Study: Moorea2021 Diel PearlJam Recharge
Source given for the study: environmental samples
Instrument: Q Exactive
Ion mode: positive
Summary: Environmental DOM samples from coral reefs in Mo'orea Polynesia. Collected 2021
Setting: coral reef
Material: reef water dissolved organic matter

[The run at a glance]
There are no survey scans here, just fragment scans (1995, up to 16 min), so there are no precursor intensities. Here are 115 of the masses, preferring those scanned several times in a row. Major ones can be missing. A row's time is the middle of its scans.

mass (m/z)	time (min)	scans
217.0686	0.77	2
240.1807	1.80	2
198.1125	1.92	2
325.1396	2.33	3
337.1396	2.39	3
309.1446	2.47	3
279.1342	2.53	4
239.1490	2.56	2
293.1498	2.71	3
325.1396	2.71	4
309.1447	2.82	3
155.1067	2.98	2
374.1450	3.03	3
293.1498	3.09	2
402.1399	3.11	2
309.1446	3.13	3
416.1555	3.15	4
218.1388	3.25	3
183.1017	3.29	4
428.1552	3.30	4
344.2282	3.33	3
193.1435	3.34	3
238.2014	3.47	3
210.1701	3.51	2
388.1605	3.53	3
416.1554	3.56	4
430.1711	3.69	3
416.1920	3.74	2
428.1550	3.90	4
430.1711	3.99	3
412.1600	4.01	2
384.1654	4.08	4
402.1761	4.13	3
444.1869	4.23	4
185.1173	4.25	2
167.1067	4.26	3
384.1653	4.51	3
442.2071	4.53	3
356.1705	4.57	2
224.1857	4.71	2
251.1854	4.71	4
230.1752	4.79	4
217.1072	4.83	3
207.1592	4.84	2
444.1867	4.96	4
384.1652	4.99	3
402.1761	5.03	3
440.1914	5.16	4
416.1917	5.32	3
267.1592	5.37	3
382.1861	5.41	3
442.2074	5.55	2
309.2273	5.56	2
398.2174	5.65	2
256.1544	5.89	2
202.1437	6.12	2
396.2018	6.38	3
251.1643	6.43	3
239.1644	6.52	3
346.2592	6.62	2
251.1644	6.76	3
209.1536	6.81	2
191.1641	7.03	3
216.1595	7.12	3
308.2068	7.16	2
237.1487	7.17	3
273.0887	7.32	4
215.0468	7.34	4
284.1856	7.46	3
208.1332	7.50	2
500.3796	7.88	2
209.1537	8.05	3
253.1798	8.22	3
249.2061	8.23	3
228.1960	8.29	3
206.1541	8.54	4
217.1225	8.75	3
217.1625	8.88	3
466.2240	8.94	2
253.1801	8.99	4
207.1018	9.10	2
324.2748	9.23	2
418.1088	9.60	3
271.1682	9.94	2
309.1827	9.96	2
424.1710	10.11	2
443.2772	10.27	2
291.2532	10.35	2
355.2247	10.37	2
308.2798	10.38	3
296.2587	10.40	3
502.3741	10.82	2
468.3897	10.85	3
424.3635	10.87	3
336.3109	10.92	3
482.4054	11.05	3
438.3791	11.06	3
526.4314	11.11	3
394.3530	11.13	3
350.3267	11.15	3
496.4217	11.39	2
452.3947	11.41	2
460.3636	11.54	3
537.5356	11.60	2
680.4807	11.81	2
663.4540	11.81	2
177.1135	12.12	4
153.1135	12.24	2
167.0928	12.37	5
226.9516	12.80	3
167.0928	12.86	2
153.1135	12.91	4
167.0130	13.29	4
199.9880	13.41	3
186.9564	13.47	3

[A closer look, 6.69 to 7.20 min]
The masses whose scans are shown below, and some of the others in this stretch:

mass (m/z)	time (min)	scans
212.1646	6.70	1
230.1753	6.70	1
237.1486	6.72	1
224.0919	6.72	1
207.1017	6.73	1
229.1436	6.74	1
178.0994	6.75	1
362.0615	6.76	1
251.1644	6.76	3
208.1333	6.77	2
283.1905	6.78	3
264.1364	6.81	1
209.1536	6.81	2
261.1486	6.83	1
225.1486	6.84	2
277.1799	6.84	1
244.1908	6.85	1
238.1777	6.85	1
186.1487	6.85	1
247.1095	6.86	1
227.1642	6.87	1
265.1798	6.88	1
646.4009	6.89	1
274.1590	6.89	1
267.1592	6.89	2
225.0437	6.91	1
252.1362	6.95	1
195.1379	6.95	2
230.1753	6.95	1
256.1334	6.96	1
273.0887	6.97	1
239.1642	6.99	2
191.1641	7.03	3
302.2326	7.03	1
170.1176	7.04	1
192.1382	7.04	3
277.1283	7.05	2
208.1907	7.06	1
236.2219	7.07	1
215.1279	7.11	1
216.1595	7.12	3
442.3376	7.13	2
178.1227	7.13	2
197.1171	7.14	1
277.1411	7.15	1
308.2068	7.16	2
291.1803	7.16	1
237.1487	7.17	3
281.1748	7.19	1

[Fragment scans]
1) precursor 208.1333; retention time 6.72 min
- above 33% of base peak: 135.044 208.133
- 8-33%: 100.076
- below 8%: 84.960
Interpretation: Composition C12H18NO2+; not identified further. Likely class: Benzene and substituted derivatives.
Fragment ions:
208.133: C12H18NO2+ (precursor)
135.044: C8H7O2+ (loss of C4H11N)
100.076: C5H10NO+

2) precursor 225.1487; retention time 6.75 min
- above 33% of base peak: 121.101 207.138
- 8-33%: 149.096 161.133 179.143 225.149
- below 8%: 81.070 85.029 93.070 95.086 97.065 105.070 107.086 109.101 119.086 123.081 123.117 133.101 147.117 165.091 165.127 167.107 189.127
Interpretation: C13H21O3+; most likely C13H20O3 as [M+H]+. No structure assigned.
Fragment ions:
225.149: C13H21O3+ (precursor)
207.138: C13H19O2+ (loss of H2O)
179.143: C12H19O+ (loss of CH2O2)
161.133: C12H17+ (loss of CH2O2 + H2O)
149.096: C10H13O+ (loss of C3H8O2)
121.101: C9H13+
119.086: C9H11+
97.065: C6H9O+

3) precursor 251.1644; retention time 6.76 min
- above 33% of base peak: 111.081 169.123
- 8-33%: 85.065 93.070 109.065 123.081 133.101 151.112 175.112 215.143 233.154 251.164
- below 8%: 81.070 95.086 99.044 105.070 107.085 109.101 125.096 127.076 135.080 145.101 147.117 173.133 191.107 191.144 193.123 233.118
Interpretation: Composition C15H23O3+; not identified further.
Fragment ions:
251.164: C15H23O3+ (precursor)
233.154: C15H21O2+ (loss of H2O)
215.143: C15H19O+ (loss of 2 H2O)
191.144: C13H19O+ (loss of C2H4O2)
175.112: C12H15O+ (loss of C3H8O2)
173.133: C13H17+ (loss of C2H6O3)
169.123: C10H17O2+ (loss of C5H6O)
151.112: C10H15O+
147.117: C11H15+
135.080: C9H11O+
133.101: C10H13+
125.096: C8H13O+
123.081: C8H11O+
111.081: C7H11O+
109.065: C7H9O+
107.085: C8H11+
105.070: C8H9+
99.044: C5H7O2+
95.086: C7H11+
93.070: C7H9+
85.065: C5H9O+

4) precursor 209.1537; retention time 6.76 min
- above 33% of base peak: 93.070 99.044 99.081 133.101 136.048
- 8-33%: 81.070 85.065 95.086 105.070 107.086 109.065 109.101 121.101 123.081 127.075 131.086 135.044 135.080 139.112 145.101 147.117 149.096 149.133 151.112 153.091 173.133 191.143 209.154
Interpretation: Composition C13H21O2+; not identified further.
Fragment ions:
209.154: C13H21O2+ (precursor)
191.143: C13H19O+ (loss of H2O)
173.133: C13H17+ (loss of 2 H2O)
153.091: C9H13O2+ (loss of C4H8)
151.112: C10H15O+ (loss of C3H6O)
149.133: C11H17+ (loss of C2H4O2)
149.096: C10H13O+ (loss of C3H8O)
147.117: C11H15+ (loss of C2H6O2)
145.101: C11H13+
139.112: C9H15O+ (loss of C4H6O)
135.080: C9H11O+ (loss of C4H10O)
133.101: C10H13+ (loss of C3H8O2)
131.086: C10H11+
127.075: C7H11O2+ (loss of C6H10)
123.081: C8H11O+ (loss of C5H10O)
121.101: C9H13+ (loss of C4H8O2)
109.101: C8H13+
109.065: C7H9O+
107.086: C8H11+
105.070: C8H9+
99.081: C6H11O+
99.044: C5H7O2+
95.086: C7H11+
93.070: C7H9+
85.065: C5H9O+
81.070: C6H9+

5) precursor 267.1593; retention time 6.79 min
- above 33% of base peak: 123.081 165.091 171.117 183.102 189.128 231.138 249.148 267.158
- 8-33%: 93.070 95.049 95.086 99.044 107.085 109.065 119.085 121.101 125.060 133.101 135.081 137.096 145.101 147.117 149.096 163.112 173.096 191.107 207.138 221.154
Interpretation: Composition C15H23O4+; not identified further.
Fragment ions:
267.158: C15H23O4+ (precursor)
249.148: C15H21O3+ (loss of H2O)
231.138: C15H19O2+ (loss of 2 H2O)
221.154: C14H21O2+ (loss of CH2O2)
207.138: C13H19O2+ (loss of C2H4O2)
191.107: C12H15O2+ (loss of C3H8O2)
189.128: C13H17O+ (loss of C2H6O3)
183.102: C10H15O3+ (loss of C5H8O)
173.096: C12H13O+
171.117: C13H15+
165.091: C10H13O2+
163.112: C11H15O+
149.096: C10H13O+
147.117: C11H15+
145.101: C11H13+
137.096: C9H13O+
135.081: C9H11O+
133.101: C10H13+
125.060: C7H9O2+
123.081: C8H11O+
121.101: C9H13+
119.085: C9H11+
109.065: C7H9O+
107.085: C8H11+
99.044: C5H7O2+
95.086: C7H11+
95.049: C6H7O+
93.070: C7H9+

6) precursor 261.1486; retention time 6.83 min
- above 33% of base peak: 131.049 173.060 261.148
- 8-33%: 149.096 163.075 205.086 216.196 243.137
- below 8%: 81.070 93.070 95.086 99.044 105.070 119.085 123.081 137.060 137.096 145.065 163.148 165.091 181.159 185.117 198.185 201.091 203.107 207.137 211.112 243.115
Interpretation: Composition C16H21O3+; not identified further.
Fragment ions:
261.148: C16H21O3+ (precursor)
243.137: C16H19O2+ (loss of H2O)
211.112: C15H15O+
207.137: C13H19O2+ (loss of C3H2O)
205.086: C12H13O3+ (loss of C4H8)
203.107: C13H15O2+ (loss of C3H6O)
201.091: C13H13O2+ (loss of C3H8O)
185.117: C10H17O3+ (loss of C6H4)
173.060: C11H9O2+ (loss of C5H12O)
165.091: C10H13O2+ (loss of C6H8O)
163.148: C12H19+ (loss of C4H2O3)
163.075: C10H11O2+ (loss of C6H10O)
149.096: C10H13O+
145.065: C10H9O+
137.096: C9H13O+
137.060: C8H9O2+
131.049: C9H7O+
123.081: C8H11O+
119.085: C9H11+
105.070: C8H9+
99.044: C5H7O2+
95.086: C7H11+
93.070: C7H9+
81.070: C6H9+

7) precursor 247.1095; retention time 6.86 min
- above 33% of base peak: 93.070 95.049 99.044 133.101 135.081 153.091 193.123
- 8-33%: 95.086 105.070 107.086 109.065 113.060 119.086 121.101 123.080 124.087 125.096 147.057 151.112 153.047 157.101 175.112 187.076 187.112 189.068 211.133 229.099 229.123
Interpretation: Composition C13H20KO2+; not identified further. Another ion of the same compound would help confirm this.
Fragment ions:
229.099: C13H18KO+ (loss of H2O)
193.123: C12H17O2+ (loss of CH3K)
189.068: C10H14KO+ (loss of C3H6O)
175.112: C12H15O+
157.101: C12H13+
153.091: C9H13O2+ (loss of C4H7K)
151.112: C10H15O+ (loss of C3H5KO)
147.057: C8H12K+
135.081: C9H11O+
133.101: C10H13+
125.096: C8H13O+
123.080: C8H11O+
121.101: C9H13+
119.086: C9H11+
113.060: C6H9O2+
109.065: C7H9O+
107.086: C8H11+
105.070: C8H9+
99.044: C5H7O2+
95.086: C7H11+
95.049: C6H7O+
93.070: C7H9+

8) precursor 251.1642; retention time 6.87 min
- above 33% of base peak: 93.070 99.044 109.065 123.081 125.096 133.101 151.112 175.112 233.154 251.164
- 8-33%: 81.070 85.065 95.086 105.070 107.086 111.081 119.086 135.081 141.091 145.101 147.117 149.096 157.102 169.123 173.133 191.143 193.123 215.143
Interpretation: Composition C15H23O3+; not identified further.
Fragment ions:
251.164: C15H23O3+ (precursor)
233.154: C15H21O2+ (loss of H2O)
215.143: C15H19O+ (loss of 2 H2O)
193.123: C12H17O2+ (loss of C3H6O)
191.143: C13H19O+ (loss of C2H4O2)
175.112: C12H15O+ (loss of C3H8O2)
173.133: C13H17+ (loss of C2H6O3)
169.123: C10H17O2+ (loss of C5H6O)
157.102: C12H13+
151.112: C10H15O+
149.096: C10H13O+
147.117: C11H15+
145.101: C11H13+
141.091: C8H13O2+
135.081: C9H11O+
133.101: C10H13+
125.096: C8H13O+
123.081: C8H11O+
119.086: C9H11+
111.081: C7H11O+
109.065: C7H9O+
107.086: C8H11+
105.070: C8H9+
99.044: C5H7O2+
95.086: C7H11+
93.070: C7H9+
85.065: C5H9O+
81.070: C6H9+

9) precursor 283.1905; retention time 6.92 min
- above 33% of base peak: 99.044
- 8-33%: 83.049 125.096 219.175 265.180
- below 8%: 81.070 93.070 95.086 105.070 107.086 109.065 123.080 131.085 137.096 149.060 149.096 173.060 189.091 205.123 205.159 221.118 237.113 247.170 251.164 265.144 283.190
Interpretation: C16H27O4+; most likely C16H26O4 as [M+H]+. No structure assigned.
Fragment ions:
283.190: C16H27O4+ (precursor)
265.180: C16H25O3+ (loss of H2O)
247.170: C16H23O2+ (loss of 2 H2O)
219.175: C15H23O+ (loss of CH2O2 + H2O)
205.159: C14H21O+ (loss of C2H6O3)
149.060: C9H9O2+
125.096: C8H13O+
123.080: C8H11O+
109.065: C7H9O+
107.086: C8H11+
99.044: C5H7O2+
83.049: C5H7O+

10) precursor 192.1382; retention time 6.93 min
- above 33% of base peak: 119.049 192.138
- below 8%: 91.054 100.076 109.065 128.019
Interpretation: Composition C12H18NO+; not identified further. Likely class: Benzene and substituted derivatives.
Fragment ions:
192.138: C12H18NO+ (precursor)
119.049: C8H7O+ (loss of C4H11N)
100.076: C5H10NO+ (loss of C7H8)

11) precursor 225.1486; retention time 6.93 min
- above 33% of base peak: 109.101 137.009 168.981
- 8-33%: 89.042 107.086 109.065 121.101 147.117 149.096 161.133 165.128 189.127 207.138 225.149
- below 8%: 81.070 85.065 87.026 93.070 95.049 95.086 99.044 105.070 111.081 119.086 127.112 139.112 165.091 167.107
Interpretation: C13H21O3+; most likely C13H20O3 as [M+H]+. No structure assigned.
Fragment ions:
225.149: C13H21O3+ (precursor)
207.138: C13H19O2+ (loss of H2O)
189.127: C13H17O+ (loss of 2 H2O)
167.107: C10H15O2+ (loss of C3H6O)
165.128: C11H17O+ (loss of C2H4O2)
165.091: C10H13O2+ (loss of C3H8O)
161.133: C12H17+ (loss of CH2O2 + H2O)
149.096: C10H13O+ (loss of C3H8O2)
147.117: C11H15+ (loss of C2H6O3)
139.112: C9H15O+ (loss of C4H6O2)
127.112: C8H15O+ (loss of C5H6O2)
121.101: C9H13+
119.086: C9H11+
111.081: C7H11O+
109.101: C8H13+
109.065: C7H9O+
107.086: C8H11+
105.070: C8H9+
99.044: C5H7O2+
95.086: C7H11+
95.049: C6H7O+
93.070: C7H9+
85.065: C5H9O+
81.070: C6H9+

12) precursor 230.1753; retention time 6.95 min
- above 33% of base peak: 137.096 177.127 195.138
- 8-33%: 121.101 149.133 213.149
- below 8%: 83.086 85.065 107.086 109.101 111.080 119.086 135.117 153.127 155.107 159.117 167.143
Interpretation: C12H24NO3+; most likely C12H20O3 as [M+NH4]+. No structure assigned. Likely class: Lactones.
Fragment ions:
213.149: C12H21O3+ (loss of NH3)
195.138: C12H19O2+ (loss of H2O + NH3)
177.127: C12H17O+ (loss of 2 H2O + NH3)
149.133: C11H17+
137.096: C9H13O+
135.117: C10H15+
121.101: C9H13+
119.086: C9H11+
111.080: C7H11O+
109.101: C8H13+

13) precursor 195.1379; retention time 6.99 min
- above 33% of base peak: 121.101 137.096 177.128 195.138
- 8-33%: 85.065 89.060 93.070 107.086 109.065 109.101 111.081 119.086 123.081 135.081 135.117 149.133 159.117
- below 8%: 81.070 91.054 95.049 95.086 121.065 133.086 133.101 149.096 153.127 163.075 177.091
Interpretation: Appears at about the same time as scan 12, and the two masses fit one molecule, C12H20O3, as [M+NH4]+ there and [M+H-H2O]+ here. So this ion is probably C12H19O2+.
Fragment ions:
195.138: C12H19O2+ (precursor)
177.128: C12H17O+ (loss of H2O)
159.117: C12H15+ (loss of 2 H2O)
153.127: C10H17O+ (loss of C2H2O)
149.133: C11H17+ (loss of CH2O2)
149.096: C10H13O+ (loss of C2H6O)
137.096: C9H13O+ (loss of C3H6O)
135.117: C10H15+ (loss of C2H4O2)
135.081: C9H11O+ (loss of C3H8O)
133.101: C10H13+ (loss of C2H6O2)
123.081: C8H11O+ (loss of C4H8O)
121.101: C9H13+ (loss of C3H6O2)
119.086: C9H11+ (loss of C3H8O2)
111.081: C7H11O+ (loss of C5H8O)
109.101: C8H13+ (loss of C4H6O2)
109.065: C7H9O+ (loss of C5H10O)
107.086: C8H11+ (loss of C4H8O2)
95.086: C7H11+
95.049: C6H7O+
93.070: C7H9+
91.054: C7H7+
85.065: C5H9O+
81.070: C6H9+

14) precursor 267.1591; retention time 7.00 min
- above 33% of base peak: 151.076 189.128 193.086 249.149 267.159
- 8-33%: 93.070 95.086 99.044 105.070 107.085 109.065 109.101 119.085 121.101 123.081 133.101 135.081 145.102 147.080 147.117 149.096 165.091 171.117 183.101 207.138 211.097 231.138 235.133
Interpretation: Composition C15H23O4+; not identified further.
Fragment ions:
267.159: C15H23O4+ (precursor)
249.149: C15H21O3+ (loss of H2O)
235.133: C14H19O3+ (loss of CH4O)
231.138: C15H19O2+ (loss of 2 H2O)
211.097: C11H15O4+ (loss of C4H8)
207.138: C13H19O2+ (loss of C2H4O2)
193.086: C11H13O3+ (loss of C4H10O)
189.128: C13H17O+ (loss of C2H6O3)
183.101: C10H15O3+ (loss of C5H8O)
171.117: C13H15+
165.091: C10H13O2+
151.076: C9H11O2+
149.096: C10H13O+
147.117: C11H15+
147.080: C10H11O+
145.102: C11H13+
135.081: C9H11O+
133.101: C10H13+
123.081: C8H11O+
121.101: C9H13+
119.085: C9H11+
109.101: C8H13+
109.065: C7H9O+
107.085: C8H11+
105.070: C8H9+
99.044: C5H7O2+
95.086: C7H11+
93.070: C7H9+

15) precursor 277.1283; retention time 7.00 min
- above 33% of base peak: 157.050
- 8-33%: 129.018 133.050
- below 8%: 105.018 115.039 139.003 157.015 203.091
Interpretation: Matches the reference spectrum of Triethyl citrate. Formula C12H20O7, ion [M+H]+, structure CCOC(=O)CC(O)(CC(=O)OCC)C(=O)OCC.
Fragment ions:
203.091: C9H15O5+ (loss of C3H6O2)
157.050: C7H9O4+
133.050: C5H9O4+
129.018: C5H5O4+
115.039: C5H7O3+
105.018: C3H5O4+

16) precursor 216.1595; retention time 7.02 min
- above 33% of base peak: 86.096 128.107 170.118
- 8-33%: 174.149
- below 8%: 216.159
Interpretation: C11H21NO3, seen as [M+H]+; assigned to Ethyl 3-(N-butylacetamido)propionate, CCCCN(CCC(=O)OCC)C(C)=O. Likely class: Carboxylic acids and derivatives.
Candidates for C11H21NO3 [M+H]+, with the chance of each:
Ethyl 3-(N-butylacetamido)propionate, CCCCN(CCC(=O)OCC)C(C)=O 0.96
something else 0.04
Fragment ions:
216.159: C11H22NO3+ (precursor)
174.149: C9H20NO2+ (loss of C2H2O)
170.118: C9H16NO2+ (loss of C2H6O)
128.107: C7H14NO+ (*CN(CCCC)C(C)=O)
86.096: C5H12N+

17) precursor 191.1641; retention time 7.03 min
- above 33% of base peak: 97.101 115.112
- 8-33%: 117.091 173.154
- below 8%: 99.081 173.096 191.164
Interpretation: C10H23O3+; most likely C10H22O3 as [M+H]+. No structure assigned. Likely class: Organooxygen compounds.
Candidates for C10H22O3 [M+H]+, with the chance of each:
1-(1-butoxypropan-2-yloxy)propan-2-ol, CCCCOCC(C)OCC(C)O 0.22
something else 0.78
Fragment ions:
191.164: C10H23O3+ (precursor)
173.154: C10H21O2+ (loss of H2O)
117.091: C6H13O2+ (loss of C4H10O)
115.112: C7H15O+ (loss of C3H8O2)
97.101: C7H13+

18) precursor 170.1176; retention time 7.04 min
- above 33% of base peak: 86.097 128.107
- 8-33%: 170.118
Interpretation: Composition C9H16NO2+; not identified further. Possibly formed in the source.
Fragment ions:
170.118: C9H16NO2+ (precursor)
128.107: C7H14NO+ (loss of C2H2O)
86.097: C5H12N+ (loss of C4H4O2)

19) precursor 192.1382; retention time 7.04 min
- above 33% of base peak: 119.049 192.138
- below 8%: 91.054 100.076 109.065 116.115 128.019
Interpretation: Composition C12H18NO+; not identified further. Likely class: Benzene and substituted derivatives.
Fragment ions:
192.138: C12H18NO+ (precursor)
119.049: C8H7O+ (loss of C4H11N)
100.076: C5H10NO+ (loss of C7H8)

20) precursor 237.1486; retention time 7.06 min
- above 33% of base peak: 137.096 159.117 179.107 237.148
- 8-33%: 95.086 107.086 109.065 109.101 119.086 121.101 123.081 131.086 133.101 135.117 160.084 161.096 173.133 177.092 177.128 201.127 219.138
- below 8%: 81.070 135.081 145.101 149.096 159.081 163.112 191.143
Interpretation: C14H21O3+; most likely C14H20O3 as [M+H]+. No structure assigned.
Candidates for C14H20O3 [M+H]+, with the chance of each:
CC(=O)C=C(C)C12OOC(C=C1C)CC2(C)C 0.22
CC(=O)C=C(C)C12OC1(C)C1OC1CC2(C)C 0.07
CC(=O)C=CC12OC1(C)C1(CCC2(C)C)CO1 0.05
something else 0.66
Fragment ions:
237.148: C14H21O3+ (precursor)
219.138: C14H19O2+ (loss of H2O)
201.127: C14H17O+ (loss of 2 H2O)
191.143: C13H19O+ (loss of CH2O2)
179.107: C11H15O2+ (loss of C3H6O)
177.128: C12H17O+ (loss of C2H4O2)
177.092: C11H13O2+ (loss of C3H8O)
173.133: C13H17+ (loss of CH2O2 + H2O)
163.112: C11H15O+ (loss of C3H6O2)
161.096: C11H13O+ (loss of C3H8O2)
159.117: C12H15+ (loss of C2H6O3)
159.081: C11H11O+
149.096: C10H13O+ (loss of C4H8O2)
145.101: C11H13+ (loss of C3H8O3)
137.096: C9H13O+
135.117: C10H15+
135.081: C9H11O+
133.101: C10H13+
131.086: C10H11+
123.081: C8H11O+
121.101: C9H13+
119.086: C9H11+
109.101: C8H13+
109.065: C7H9O+
107.086: C8H11+
95.086: C7H11+
81.070: C6H9+

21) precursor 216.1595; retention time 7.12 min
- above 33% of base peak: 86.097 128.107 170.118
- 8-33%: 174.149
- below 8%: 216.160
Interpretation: C11H21NO3, seen as [M+H]+; assigned to Ethyl 3-(N-butylacetamido)propionate, CCCCN(CCC(=O)OCC)C(C)=O. Likely class: Carboxylic acids and derivatives.
Candidates for C11H21NO3 [M+H]+, with the chance of each:
Ethyl 3-(N-butylacetamido)propionate, CCCCN(CCC(=O)OCC)C(C)=O 0.96
something else 0.04
Fragment ions:
216.160: C11H22NO3+ (precursor)
174.149: C9H20NO2+ (loss of C2H2O)
170.118: C9H16NO2+ (loss of C2H6O)
128.107: C7H14NO+ (*CN(CCCC)C(C)=O)
86.097: C5H12N+

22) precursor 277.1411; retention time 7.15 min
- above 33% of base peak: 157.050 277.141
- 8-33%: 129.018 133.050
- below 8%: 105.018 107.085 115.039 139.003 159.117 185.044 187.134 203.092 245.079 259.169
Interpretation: C14H22NaO4+; most likely C14H22O4 as [M+Na]+. No structure assigned. Another ion of the same compound would help confirm this.
Fragment ions:
277.141: C14H22NaO4+ (precursor)
157.050: C7H9O4+
133.050: C5H9O4+
129.018: C5H5O4+
105.018: C3H5O4+

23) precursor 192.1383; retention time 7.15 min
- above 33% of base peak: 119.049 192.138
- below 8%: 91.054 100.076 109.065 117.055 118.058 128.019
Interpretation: Composition C12H18NO+; not identified further. Likely class: Benzene and substituted derivatives.
Fragment ions:
192.138: C12H18NO+ (precursor)
119.049: C8H7O+ (loss of C4H11N)
100.076: C5H10NO+ (loss of C7H8)

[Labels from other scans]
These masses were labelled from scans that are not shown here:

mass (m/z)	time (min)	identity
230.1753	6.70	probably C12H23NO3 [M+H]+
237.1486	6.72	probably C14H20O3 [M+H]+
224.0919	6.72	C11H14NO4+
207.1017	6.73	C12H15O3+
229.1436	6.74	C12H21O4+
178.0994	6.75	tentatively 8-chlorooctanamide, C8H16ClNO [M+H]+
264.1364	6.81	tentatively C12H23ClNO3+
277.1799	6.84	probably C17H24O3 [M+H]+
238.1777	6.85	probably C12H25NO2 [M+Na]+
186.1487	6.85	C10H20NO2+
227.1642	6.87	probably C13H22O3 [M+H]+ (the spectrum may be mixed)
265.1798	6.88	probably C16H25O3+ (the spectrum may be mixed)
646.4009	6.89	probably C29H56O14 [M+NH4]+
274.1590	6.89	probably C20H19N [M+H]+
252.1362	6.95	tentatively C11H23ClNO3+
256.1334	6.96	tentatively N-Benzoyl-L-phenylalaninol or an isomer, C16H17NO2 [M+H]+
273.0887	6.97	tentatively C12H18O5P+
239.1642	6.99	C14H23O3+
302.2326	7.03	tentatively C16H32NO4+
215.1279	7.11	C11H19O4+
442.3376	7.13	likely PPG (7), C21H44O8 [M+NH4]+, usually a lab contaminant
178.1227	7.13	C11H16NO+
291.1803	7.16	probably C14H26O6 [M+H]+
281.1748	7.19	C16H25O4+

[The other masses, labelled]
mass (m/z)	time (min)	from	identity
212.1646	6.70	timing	probably [M+H-H2O]+ of the molecule that gives 230.1753 (C12H23NO3)
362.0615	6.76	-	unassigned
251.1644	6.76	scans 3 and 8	C15H23O3+
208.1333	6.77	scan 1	C12H18NO2+
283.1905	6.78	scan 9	probably C16H26O4 [M+H]+
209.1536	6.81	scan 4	C13H21O2+
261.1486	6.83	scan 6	C16H21O3+
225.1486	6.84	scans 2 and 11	probably C13H20O3 [M+H]+
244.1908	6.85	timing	probably [M+NH4]+ of the molecule that gives 227.1642 (C13H22O3)
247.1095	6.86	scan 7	probably C13H20KO2+
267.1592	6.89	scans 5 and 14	C15H23O4+
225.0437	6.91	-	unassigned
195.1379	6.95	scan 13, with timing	probably [M+H-H2O]+ of the molecule that gives 230.1753 (C12H20O3)
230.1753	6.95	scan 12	probably C12H20O3 [M+NH4]+
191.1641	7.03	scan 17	probably C10H22O3 [M+H]+
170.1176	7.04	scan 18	C9H16NO2+
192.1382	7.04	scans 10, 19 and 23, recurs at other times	C12H18NO+ (perhaps background, or a peak's tail)
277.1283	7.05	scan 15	putatively Triethyl citrate, C12H20O7 [M+H]+, usually a lab contaminant
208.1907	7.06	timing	probably [M+NH4]+ of the molecule that gives 191.1641 (C10H22O3)
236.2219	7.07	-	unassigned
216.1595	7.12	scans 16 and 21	Ethyl 3-(N-butylacetamido)propionate, C11H21NO3 [M+H]+
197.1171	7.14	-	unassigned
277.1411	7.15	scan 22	probably C14H22O4 [M+Na]+
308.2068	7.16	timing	probably [M+NH4]+ of the molecule that gives 291.1803 (C14H26O6)
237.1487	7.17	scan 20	probably C14H20O3 [M+H]+

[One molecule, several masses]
- At 6.70 min, 2 masses probably come from one molecule, C12H23NO3: 230.1753 [M+H]+ and 212.1646 [M+H-H2O]+.
- At 6.87 min, 2 masses probably come from one molecule, C13H22O3: 227.1642 [M+H]+ and 244.1908 [M+NH4]+.
- At 6.95 min, 2 masses probably come from one molecule, C12H20O3: 230.1753 [M+NH4]+ and 195.1379 [M+H-H2O]+.
- At 7.03 min, 2 masses probably come from one molecule, C10H22O3: 191.1641 [M+H]+ and 208.1907 [M+NH4]+.
- At 7.16 min, 2 masses probably come from one molecule, C14H26O6: 291.1803 [M+H]+ and 308.2068 [M+NH4]+.